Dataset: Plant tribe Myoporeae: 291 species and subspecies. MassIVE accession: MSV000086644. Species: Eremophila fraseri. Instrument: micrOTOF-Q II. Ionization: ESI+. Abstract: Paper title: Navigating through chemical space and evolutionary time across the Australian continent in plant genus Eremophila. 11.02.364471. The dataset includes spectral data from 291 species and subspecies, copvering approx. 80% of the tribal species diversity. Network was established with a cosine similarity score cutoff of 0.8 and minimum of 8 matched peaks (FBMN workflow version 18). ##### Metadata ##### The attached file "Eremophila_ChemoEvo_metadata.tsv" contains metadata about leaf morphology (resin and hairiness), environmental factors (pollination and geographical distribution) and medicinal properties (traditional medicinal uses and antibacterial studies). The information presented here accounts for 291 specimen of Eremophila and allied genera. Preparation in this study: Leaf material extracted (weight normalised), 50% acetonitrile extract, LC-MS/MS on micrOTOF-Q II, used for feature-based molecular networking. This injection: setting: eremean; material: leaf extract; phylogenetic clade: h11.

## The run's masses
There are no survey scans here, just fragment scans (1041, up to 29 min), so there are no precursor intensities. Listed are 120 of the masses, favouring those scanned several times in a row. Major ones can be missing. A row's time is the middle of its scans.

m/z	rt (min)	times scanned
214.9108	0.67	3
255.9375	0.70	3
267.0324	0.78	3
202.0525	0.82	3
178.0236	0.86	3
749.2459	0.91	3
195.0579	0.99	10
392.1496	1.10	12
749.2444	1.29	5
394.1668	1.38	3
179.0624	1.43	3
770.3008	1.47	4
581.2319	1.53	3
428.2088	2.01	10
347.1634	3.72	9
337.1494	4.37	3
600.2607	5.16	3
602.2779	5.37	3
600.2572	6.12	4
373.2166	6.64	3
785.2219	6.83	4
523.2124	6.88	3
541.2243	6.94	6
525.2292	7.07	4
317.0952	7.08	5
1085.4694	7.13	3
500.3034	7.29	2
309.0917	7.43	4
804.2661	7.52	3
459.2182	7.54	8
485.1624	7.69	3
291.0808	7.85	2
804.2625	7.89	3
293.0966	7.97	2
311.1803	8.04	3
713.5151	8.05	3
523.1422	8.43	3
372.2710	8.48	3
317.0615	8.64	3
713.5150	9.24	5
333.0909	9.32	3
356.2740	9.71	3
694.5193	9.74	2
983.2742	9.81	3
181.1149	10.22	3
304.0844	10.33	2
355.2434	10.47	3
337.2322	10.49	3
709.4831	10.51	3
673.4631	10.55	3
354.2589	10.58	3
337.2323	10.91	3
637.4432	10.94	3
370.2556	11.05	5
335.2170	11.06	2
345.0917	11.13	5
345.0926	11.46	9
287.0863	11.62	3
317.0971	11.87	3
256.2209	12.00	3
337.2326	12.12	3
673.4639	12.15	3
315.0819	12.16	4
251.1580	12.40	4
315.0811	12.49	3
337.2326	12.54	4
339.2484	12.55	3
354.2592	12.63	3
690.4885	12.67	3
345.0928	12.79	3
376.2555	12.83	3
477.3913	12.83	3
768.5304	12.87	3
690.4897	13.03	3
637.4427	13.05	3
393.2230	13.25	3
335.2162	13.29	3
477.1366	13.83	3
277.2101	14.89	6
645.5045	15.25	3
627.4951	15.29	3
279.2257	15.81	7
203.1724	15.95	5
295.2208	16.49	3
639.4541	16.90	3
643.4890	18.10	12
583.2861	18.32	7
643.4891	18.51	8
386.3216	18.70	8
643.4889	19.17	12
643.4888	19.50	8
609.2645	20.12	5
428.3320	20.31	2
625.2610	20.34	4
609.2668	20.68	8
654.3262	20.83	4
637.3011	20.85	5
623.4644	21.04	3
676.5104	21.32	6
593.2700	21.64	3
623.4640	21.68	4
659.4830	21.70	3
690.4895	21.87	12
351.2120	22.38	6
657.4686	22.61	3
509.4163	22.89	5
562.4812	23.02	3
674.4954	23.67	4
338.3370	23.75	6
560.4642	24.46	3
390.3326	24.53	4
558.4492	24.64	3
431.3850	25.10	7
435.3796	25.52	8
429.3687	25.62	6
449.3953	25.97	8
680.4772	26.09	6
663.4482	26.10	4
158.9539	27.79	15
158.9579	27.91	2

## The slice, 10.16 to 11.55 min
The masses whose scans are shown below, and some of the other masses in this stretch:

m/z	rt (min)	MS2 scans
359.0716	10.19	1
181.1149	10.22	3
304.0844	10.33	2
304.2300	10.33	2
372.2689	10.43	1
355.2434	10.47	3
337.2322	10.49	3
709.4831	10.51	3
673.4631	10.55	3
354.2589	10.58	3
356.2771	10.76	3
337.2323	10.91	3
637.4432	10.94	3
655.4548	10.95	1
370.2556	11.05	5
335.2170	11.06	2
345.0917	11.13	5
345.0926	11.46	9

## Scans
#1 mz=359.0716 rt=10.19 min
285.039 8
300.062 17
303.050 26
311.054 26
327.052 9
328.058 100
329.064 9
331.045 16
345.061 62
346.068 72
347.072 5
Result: Tentative composition C18H15O8+. Estimated probability 0.83.
Peak assignments: 285.039 C15H9O6+ (loss of C3H6O2); 303.050 C15H11O7+ (loss of C3H4O); 311.054 C17H11O6+ (loss of CH4O2); 327.052 C17H11O7+ (loss of CH4O); 331.045 C16H11O8+ (loss of C2H4); 345.061 C17H13O8+ (loss of CH2)

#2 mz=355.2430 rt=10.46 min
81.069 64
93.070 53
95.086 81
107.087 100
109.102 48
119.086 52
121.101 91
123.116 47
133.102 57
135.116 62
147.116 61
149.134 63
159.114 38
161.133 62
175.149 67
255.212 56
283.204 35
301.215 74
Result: Tentative composition C20H35O5+. This scan alone may not settle the call. Estimated probability 0.78.
Peak assignments: 81.069 C6H9+; 93.070 C7H9+; 95.086 C7H11+; 107.087 C8H11+; 109.102 C8H13+; 119.086 C9H11+; 121.101 C9H13+; 123.116 C9H15+; 133.102 C10H13+; 135.116 C10H15+; 147.116 C11H15+; 149.134 C11H17+; 161.133 C12H17+; 175.149 C13H19+; 255.212 C19H27+; 283.204 C20H27O+; 301.215 C20H29O2+ (loss of 3 H2O)

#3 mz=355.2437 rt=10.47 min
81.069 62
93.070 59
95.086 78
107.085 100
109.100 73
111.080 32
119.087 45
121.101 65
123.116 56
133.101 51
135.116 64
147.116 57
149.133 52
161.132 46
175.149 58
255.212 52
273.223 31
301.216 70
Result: Tentative composition C20H35O5+. Estimated probability 0.80.
Peak assignments: 81.069 C6H9+; 93.070 C7H9+; 95.086 C7H11+; 107.085 C8H11+; 109.100 C8H13+; 111.080 C7H11O+; 119.087 C9H11+; 121.101 C9H13+; 123.116 C9H15+; 133.101 C10H13+; 135.116 C10H15+; 147.116 C11H15+; 149.133 C11H17+; 161.132 C12H17+; 175.149 C13H19+; 255.212 C19H27+; 273.223 C19H29O+; 301.216 C20H29O2+ (loss of 3 H2O)

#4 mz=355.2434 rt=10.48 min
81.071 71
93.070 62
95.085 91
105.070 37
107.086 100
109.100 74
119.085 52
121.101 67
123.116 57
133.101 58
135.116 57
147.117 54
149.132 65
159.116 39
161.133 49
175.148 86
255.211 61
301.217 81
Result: Tentative composition C20H35O5+. This scan alone may not settle the call. Estimated probability 0.77.
Peak assignments: 81.071 C6H9+; 93.070 C7H9+; 95.085 C7H11+; 105.070 C8H9+; 107.086 C8H11+; 109.100 C8H13+; 119.085 C9H11+; 121.101 C9H13+; 123.116 C9H15+; 133.101 C10H13+; 135.116 C10H15+; 147.117 C11H15+; 149.132 C11H17+; 159.116 C12H15+; 161.133 C12H17+; 175.148 C13H19+; 255.211 C19H27+; 301.217 C20H29O2+ (loss of 3 H2O)

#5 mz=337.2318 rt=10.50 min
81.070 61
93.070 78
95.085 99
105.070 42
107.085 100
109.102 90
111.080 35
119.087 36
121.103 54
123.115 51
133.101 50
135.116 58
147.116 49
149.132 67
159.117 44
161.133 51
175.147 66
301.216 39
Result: Tentative composition C18H34NaO4+. This spectrum alone may not be enough to confirm it. Estimated probability 0.52.
Peak assignments: 81.070 C6H9+; 93.070 C7H9+; 105.070 C8H9+; 107.085 C8H11+; 109.102 C8H13+; 111.080 C7H11O+; 119.087 C9H11+; 133.101 C10H13+; 149.132 C11H17+; 159.117 C12H15+; 161.133 C12H17+

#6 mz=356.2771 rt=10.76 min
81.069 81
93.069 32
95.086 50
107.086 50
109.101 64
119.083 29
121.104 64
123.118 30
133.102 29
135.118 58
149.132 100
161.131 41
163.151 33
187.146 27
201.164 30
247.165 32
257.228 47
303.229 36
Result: Likely formula C20H34O4 ([M+NH4]+, ion C20H38NO4+). Estimated probability 0.88.
Peak assignments: 81.069 C6H9+; 93.069 C7H9+; 95.086 C7H11+; 107.086 C8H11+; 109.101 C8H13+; 123.118 C9H15+; 133.102 C10H13+; 135.118 C10H15+; 149.132 C11H17+; 161.131 C12H17+; 257.228 C19H29+; 303.229 C20H31O2+ (loss of 2 H2O + NH3)

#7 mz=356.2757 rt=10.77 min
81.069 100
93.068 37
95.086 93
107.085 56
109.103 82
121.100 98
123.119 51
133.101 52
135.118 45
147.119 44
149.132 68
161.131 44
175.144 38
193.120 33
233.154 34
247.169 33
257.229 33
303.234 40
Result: Likely formula C20H34O4 ([M+NH4]+, ion C20H38NO4+). Estimated probability 0.88.
Peak assignments: 81.069 C6H9+; 93.068 C7H9+; 95.086 C7H11+; 107.085 C8H11+; 109.103 C8H13+; 121.100 C9H13+; 133.101 C10H13+; 135.118 C10H15+; 149.132 C11H17+; 161.131 C12H17+; 193.120 C12H17O2+; 257.229 C19H29+; 303.234 C20H31O2+ (loss of 2 H2O + NH3)

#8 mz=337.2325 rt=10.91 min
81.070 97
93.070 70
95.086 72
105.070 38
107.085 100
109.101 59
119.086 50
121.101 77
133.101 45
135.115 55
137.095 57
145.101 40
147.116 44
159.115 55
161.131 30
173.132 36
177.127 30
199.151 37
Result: Composition C20H33O4+; not identified further. This scan alone may not settle the call. Estimated probability 0.97.
Peak assignments: 81.070 C6H9+; 93.070 C7H9+; 95.086 C7H11+; 105.070 C8H9+; 107.085 C8H11+; 109.101 C8H13+; 119.086 C9H11+; 121.101 C9H13+; 133.101 C10H13+; 135.115 C10H15+; 137.095 C9H13O+; 145.101 C11H13+; 147.116 C11H15+; 159.115 C12H15+; 161.131 C12H17+; 173.132 C13H17+; 177.127 C12H17O+

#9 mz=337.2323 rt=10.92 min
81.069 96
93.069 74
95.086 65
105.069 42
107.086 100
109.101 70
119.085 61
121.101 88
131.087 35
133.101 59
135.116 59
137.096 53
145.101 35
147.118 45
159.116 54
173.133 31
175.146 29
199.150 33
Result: Composition C20H33O4+; not identified further. Estimated probability 1.00.
Peak assignments: 81.069 C6H9+; 93.069 C7H9+; 95.086 C7H11+; 105.069 C8H9+; 107.086 C8H11+; 109.101 C8H13+; 119.085 C9H11+; 121.101 C9H13+; 131.087 C10H11+; 133.101 C10H13+; 135.116 C10H15+; 137.096 C9H13O+; 145.101 C11H13+; 147.118 C11H15+; 159.116 C12H15+; 173.133 C13H17+; 175.146 C13H19+

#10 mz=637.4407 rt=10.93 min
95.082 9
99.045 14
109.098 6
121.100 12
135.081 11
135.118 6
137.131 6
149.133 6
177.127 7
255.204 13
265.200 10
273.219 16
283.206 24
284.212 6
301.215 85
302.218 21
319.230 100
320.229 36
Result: Tentative composition C40H61O6+. This scan alone may not settle the call. Estimated probability 0.85.
Peak assignments: 99.045 C5H7O2+; 121.100 C9H13+; 135.081 C9H11O+; 135.118 C10H15+; 137.131 C10H17+; 149.133 C11H17+; 177.127 C12H17O+; 265.200 C13H29O5+; 273.219 C19H29O+; 283.206 C20H27O+; 301.215 C20H29O2+; 319.230 C20H31O3+

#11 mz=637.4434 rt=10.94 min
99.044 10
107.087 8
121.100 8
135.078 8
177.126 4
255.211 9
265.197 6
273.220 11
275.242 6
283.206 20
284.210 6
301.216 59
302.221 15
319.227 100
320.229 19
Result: Tentative composition C40H61O6+. This scan alone may not settle the call. Estimated probability 0.85.
Peak assignments: 99.044 C5H7O2+; 107.087 C8H11+; 121.100 C9H13+; 177.126 C12H17O+; 255.211 C19H27+; 265.197 C20H25+; 273.220 C19H29O+; 283.206 C20H27O+; 301.216 C20H29O2+; 319.227 C20H31O3+

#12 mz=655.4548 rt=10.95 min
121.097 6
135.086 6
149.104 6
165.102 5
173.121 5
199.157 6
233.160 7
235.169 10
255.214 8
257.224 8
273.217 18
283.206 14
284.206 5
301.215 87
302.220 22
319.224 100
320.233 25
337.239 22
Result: Tentative composition C40H63O7+. Estimated probability 0.52.
Peak assignments: 235.169 C15H23O2+; 257.224 C19H29+; 283.206 C20H27O+; 301.215 C20H29O2+; 319.224 C20H31O3+; 337.239 C20H33O4+

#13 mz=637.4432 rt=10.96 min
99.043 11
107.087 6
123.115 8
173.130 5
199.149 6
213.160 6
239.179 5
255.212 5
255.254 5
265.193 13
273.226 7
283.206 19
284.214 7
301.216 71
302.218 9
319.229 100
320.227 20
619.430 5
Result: Tentative composition C40H61O6+. Estimated probability 0.87.
Peak assignments: 99.043 C5H7O2+; 107.087 C8H11+; 123.115 C9H15+; 199.149 C15H19+; 239.179 C18H23+; 255.212 C19H27+; 265.193 C20H25+; 283.206 C20H27O+; 301.216 C20H29O2+; 319.229 C20H31O3+; 619.430 C40H59O5+ (loss of H2O)

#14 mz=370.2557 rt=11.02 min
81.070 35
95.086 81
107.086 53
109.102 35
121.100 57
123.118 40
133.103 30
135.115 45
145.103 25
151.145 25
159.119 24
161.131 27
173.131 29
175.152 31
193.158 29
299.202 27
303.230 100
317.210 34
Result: Tentative composition C20H36NO5+. Estimated probability 0.54.
Peak assignments: 81.070 C6H9+; 95.086 C7H11+; 107.086 C8H11+; 109.102 C8H13+; 121.100 C9H13+; 123.118 C9H15+; 133.103 C10H13+; 135.115 C10H15+; 145.103 C11H13+; 161.131 C12H17+; 173.131 C13H17+; 193.158 C13H21O+; 299.202 C20H27O2+; 317.210 C20H29O3+ (loss of 2 H2O + NH3)

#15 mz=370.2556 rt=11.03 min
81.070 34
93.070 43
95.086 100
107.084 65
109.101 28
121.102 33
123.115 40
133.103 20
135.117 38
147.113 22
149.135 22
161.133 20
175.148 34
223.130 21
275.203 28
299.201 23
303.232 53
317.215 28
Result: Tentative composition C20H36NO5+. Estimated probability 0.54.
Peak assignments: 81.070 C6H9+; 93.070 C7H9+; 95.086 C7H11+; 107.084 C8H11+; 109.101 C8H13+; 121.102 C9H13+; 123.115 C9H15+; 133.103 C10H13+; 135.117 C10H15+; 161.133 C12H17+; 175.148 C13H19+; 223.130 C13H19O3+; 275.203 C18H27O2+; 299.201 C20H27O2+; 317.215 C20H29O3+ (loss of 2 H2O + NH3)

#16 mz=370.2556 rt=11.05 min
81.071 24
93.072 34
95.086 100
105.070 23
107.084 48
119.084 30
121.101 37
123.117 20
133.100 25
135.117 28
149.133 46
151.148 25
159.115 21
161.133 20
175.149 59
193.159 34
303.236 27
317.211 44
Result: Tentative composition C20H36NO5+. Estimated probability 0.54.
Peak assignments: 81.071 C6H9+; 95.086 C7H11+; 105.070 C8H9+; 107.084 C8H11+; 119.084 C9H11+; 121.101 C9H13+; 123.117 C9H15+; 133.100 C10H13+; 135.117 C10H15+; 149.133 C11H17+; 151.148 C11H19+; 161.133 C12H17+; 175.149 C13H19+; 193.159 C13H21O+; 317.211 C20H29O3+ (loss of 2 H2O + NH3)

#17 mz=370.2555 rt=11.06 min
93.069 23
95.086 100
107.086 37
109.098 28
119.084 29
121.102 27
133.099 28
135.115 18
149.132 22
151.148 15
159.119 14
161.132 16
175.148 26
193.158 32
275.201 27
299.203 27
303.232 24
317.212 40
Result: Tentative composition C20H36NO5+. Estimated probability 0.54.
Peak assignments: 93.069 C7H9+; 95.086 C7H11+; 107.086 C8H11+; 119.084 C9H11+; 121.102 C9H13+; 133.099 C10H13+; 149.132 C11H17+; 151.148 C11H19+; 161.132 C12H17+; 175.148 C13H19+; 193.158 C13H21O+; 275.201 C18H27O2+; 299.203 C20H27O2+; 317.212 C20H29O3+ (loss of 2 H2O + NH3)

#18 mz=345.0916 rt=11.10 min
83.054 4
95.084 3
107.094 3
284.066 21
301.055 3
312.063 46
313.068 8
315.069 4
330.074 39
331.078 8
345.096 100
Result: Tentative composition C18H17O7+. Estimated probability 0.80.
Peak assignments: 95.084 C7H11+; 345.096 C18H17O7+ (precursor)
Chance of each structure for C18H16O7 [M+H]+: Nevadensin, COc1ccc(-c2cc(=O)c3c(O)c(OC)c(O)c(OC)c3o2)cc1, p=0.06; COc1cccc(-c2oc3cc(O)cc(O)c3c(=O)c2OC)c1OC, p=0.04; something else, p=0.90

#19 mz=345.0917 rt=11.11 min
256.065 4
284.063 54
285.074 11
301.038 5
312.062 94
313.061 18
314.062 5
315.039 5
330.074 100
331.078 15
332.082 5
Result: Likely formula C18H16O7 ([M+H]+, ion C18H17O7+). Estimated probability 0.98. Likely class: Flavonoids.
Peak assignments: 285.074 C16H13O5+ (loss of C2H4O2)
Chance of each structure for C18H16O7 [M+H]+: Cirsilineol, COc1cc(-c2cc(=O)c3c(O)c(OC)c(OC)cc3o2)ccc1O, p=0.43; Eupatorin, COc1ccc(-c2cc(=O)c3c(O)c(OC)c(OC)cc3o2)cc1O, p=0.21; something else, p=0.36

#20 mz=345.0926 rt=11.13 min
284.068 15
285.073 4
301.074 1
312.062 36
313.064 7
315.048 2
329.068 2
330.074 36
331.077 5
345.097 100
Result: Likely formula C18H16O7 ([M+H]+, ion C18H17O7+). Estimated probability 0.99. Likely class: Flavonoids.
Peak assignments: 315.048 C16H11O7+ (loss of C2H6); 329.068 C17H13O7+ (loss of CH4); 345.097 C18H17O7+ (precursor)
Chance of each structure for C18H16O7 [M+H]+: Cirsilineol, COc1cc(-c2cc(=O)c3c(O)c(OC)c(OC)cc3o2)ccc1O, p=0.43; Eupatorin, COc1ccc(-c2cc(=O)c3c(O)c(OC)c(OC)cc3o2)cc1O, p=0.21; something else, p=0.36

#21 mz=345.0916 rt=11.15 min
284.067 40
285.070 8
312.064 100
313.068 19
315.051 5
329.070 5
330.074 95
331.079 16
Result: Likely formula C18H16O7 ([M+H]+, ion C18H17O7+). Estimated probability 0.99. Likely class: Flavonoids.
Peak assignments: 315.051 C16H11O7+ (loss of C2H6)
Chance of each structure for C18H16O7 [M+H]+: Cirsilineol, COc1cc(-c2cc(=O)c3c(O)c(OC)c(OC)cc3o2)ccc1O, p=0.43; Eupatorin, COc1ccc(-c2cc(=O)c3c(O)c(OC)c(OC)cc3o2)cc1O, p=0.21; something else, p=0.36

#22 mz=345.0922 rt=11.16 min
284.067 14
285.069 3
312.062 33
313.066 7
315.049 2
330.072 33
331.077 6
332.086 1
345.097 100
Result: Likely formula C18H16O7 ([M+H]+, ion C18H17O7+). Estimated probability 0.99. Likely class: Flavonoids.
Peak assignments: 315.049 C16H11O7+ (loss of C2H6); 345.097 C18H17O7+ (precursor)
Chance of each structure for C18H16O7 [M+H]+: Cirsilineol, COc1cc(-c2cc(=O)c3c(O)c(OC)c(OC)cc3o2)ccc1O, p=0.43; Eupatorin, COc1ccc(-c2cc(=O)c3c(O)c(OC)c(OC)cc3o2)cc1O, p=0.21; something else, p=0.36

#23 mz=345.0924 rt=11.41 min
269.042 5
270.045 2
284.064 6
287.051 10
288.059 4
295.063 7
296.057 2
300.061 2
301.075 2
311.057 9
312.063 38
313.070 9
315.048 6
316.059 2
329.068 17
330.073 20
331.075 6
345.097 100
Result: Tentative composition C18H17O7+. Estimated probability 0.80.
Peak assignments: 269.042 C15H9O5+ (loss of C3H8O2); 311.057 C17H11O6+; 313.070 C17H13O6+ (loss of CH4O); 315.048 C16H11O7+ (loss of C2H6); 329.068 C17H13O7+ (loss of CH4); 345.097 C18H17O7+ (precursor)

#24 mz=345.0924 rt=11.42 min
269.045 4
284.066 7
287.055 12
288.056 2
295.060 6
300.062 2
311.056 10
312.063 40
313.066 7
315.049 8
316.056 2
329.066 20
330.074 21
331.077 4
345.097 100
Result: Tentative composition C18H17O7+. Estimated probability 0.80.
Peak assignments: 269.045 C15H9O5+ (loss of C3H8O2); 287.055 C15H11O6+ (loss of C3H6O); 295.060 C17H11O5+; 311.056 C17H11O6+; 315.049 C16H11O7+ (loss of C2H6); 329.066 C17H13O7+ (loss of CH4); 345.097 C18H17O7+ (precursor)

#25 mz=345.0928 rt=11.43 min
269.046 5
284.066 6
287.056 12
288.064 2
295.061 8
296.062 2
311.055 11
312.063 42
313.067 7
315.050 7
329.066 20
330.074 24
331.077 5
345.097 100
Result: Tentative composition C18H17O7+. Estimated probability 0.80.
Peak assignments: 269.046 C15H9O5+ (loss of C3H8O2); 287.056 C15H11O6+ (loss of C3H6O); 295.061 C17H11O5+; 311.055 C17H11O6+; 315.050 C16H11O7+ (loss of C2H6); 329.066 C17H13O7+ (loss of CH4); 345.097 C18H17O7+ (precursor)

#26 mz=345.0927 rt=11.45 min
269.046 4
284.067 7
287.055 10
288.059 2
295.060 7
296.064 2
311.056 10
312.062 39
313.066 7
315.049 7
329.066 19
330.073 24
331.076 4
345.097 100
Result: Tentative composition C18H17O7+. Estimated probability 0.80.
Peak assignments: 269.046 C15H9O5+ (loss of C3H8O2); 287.055 C15H11O6+ (loss of C3H6O); 295.060 C17H11O5+; 311.056 C17H11O6+; 315.049 C16H11O7+ (loss of C2H6); 329.066 C17H13O7+ (loss of CH4); 345.097 C18H17O7+ (precursor)

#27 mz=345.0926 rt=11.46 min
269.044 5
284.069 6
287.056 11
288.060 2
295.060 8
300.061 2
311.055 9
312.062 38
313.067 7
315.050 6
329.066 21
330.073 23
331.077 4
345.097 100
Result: Tentative composition C18H17O7+. Estimated probability 0.80.
Peak assignments: 269.044 C15H9O5+ (loss of C3H8O2); 287.056 C15H11O6+ (loss of C3H6O); 295.060 C17H11O5+; 311.055 C17H11O6+; 315.050 C16H11O7+ (loss of C2H6); 329.066 C17H13O7+ (loss of CH4); 345.097 C18H17O7+ (precursor)

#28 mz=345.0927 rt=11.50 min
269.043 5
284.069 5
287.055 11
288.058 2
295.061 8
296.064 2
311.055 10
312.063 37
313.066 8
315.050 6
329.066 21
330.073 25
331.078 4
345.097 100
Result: Tentative composition C18H17O7+. Estimated probability 0.80.
Peak assignments: 269.043 C15H9O5+ (loss of C3H8O2); 287.055 C15H11O6+ (loss of C3H6O); 295.061 C17H11O5+; 311.055 C17H11O6+; 315.050 C16H11O7+ (loss of C2H6); 329.066 C17H13O7+ (loss of CH4); 345.097 C18H17O7+ (precursor)

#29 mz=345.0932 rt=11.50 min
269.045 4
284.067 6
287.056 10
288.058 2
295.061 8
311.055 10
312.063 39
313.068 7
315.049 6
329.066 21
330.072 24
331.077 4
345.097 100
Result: Tentative composition C18H17O7+. Estimated probability 0.80.
Peak assignments: 269.045 C15H9O5+ (loss of C3H8O2); 287.056 C15H11O6+ (loss of C3H6O); 295.061 C17H11O5+; 311.055 C17H11O6+; 315.049 C16H11O7+ (loss of C2H6); 329.066 C17H13O7+ (loss of CH4); 345.097 C18H17O7+ (precursor)

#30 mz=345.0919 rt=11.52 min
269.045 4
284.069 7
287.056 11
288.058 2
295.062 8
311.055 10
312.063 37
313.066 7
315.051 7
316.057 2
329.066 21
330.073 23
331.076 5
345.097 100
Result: Tentative composition C18H17O7+. Estimated probability 0.80.
Peak assignments: 269.045 C15H9O5+ (loss of C3H8O2); 287.056 C15H11O6+ (loss of C3H6O); 295.062 C17H11O5+; 311.055 C17H11O6+; 315.051 C16H11O7+ (loss of C2H6); 329.066 C17H13O7+ (loss of CH4); 345.097 C18H17O7+ (precursor)

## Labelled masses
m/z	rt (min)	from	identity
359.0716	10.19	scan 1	tentatively C18H15O8+
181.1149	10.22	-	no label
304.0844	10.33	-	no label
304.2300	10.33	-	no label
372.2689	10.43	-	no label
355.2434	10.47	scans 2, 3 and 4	tentatively C20H35O5+
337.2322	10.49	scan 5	tentatively C18H34NaO4+
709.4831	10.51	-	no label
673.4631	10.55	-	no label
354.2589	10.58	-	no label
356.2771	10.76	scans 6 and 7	probably C20H34O4 [M+NH4]+
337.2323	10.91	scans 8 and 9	probably C20H33O4+
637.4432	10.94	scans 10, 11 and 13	tentatively C40H61O6+
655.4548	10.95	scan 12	tentatively C40H63O7+
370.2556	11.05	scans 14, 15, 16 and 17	tentatively C20H36NO5+
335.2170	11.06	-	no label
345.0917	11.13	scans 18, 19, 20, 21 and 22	probably C18H16O7 [M+H]+
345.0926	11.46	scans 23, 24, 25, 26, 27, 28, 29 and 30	tentatively C18H17O7+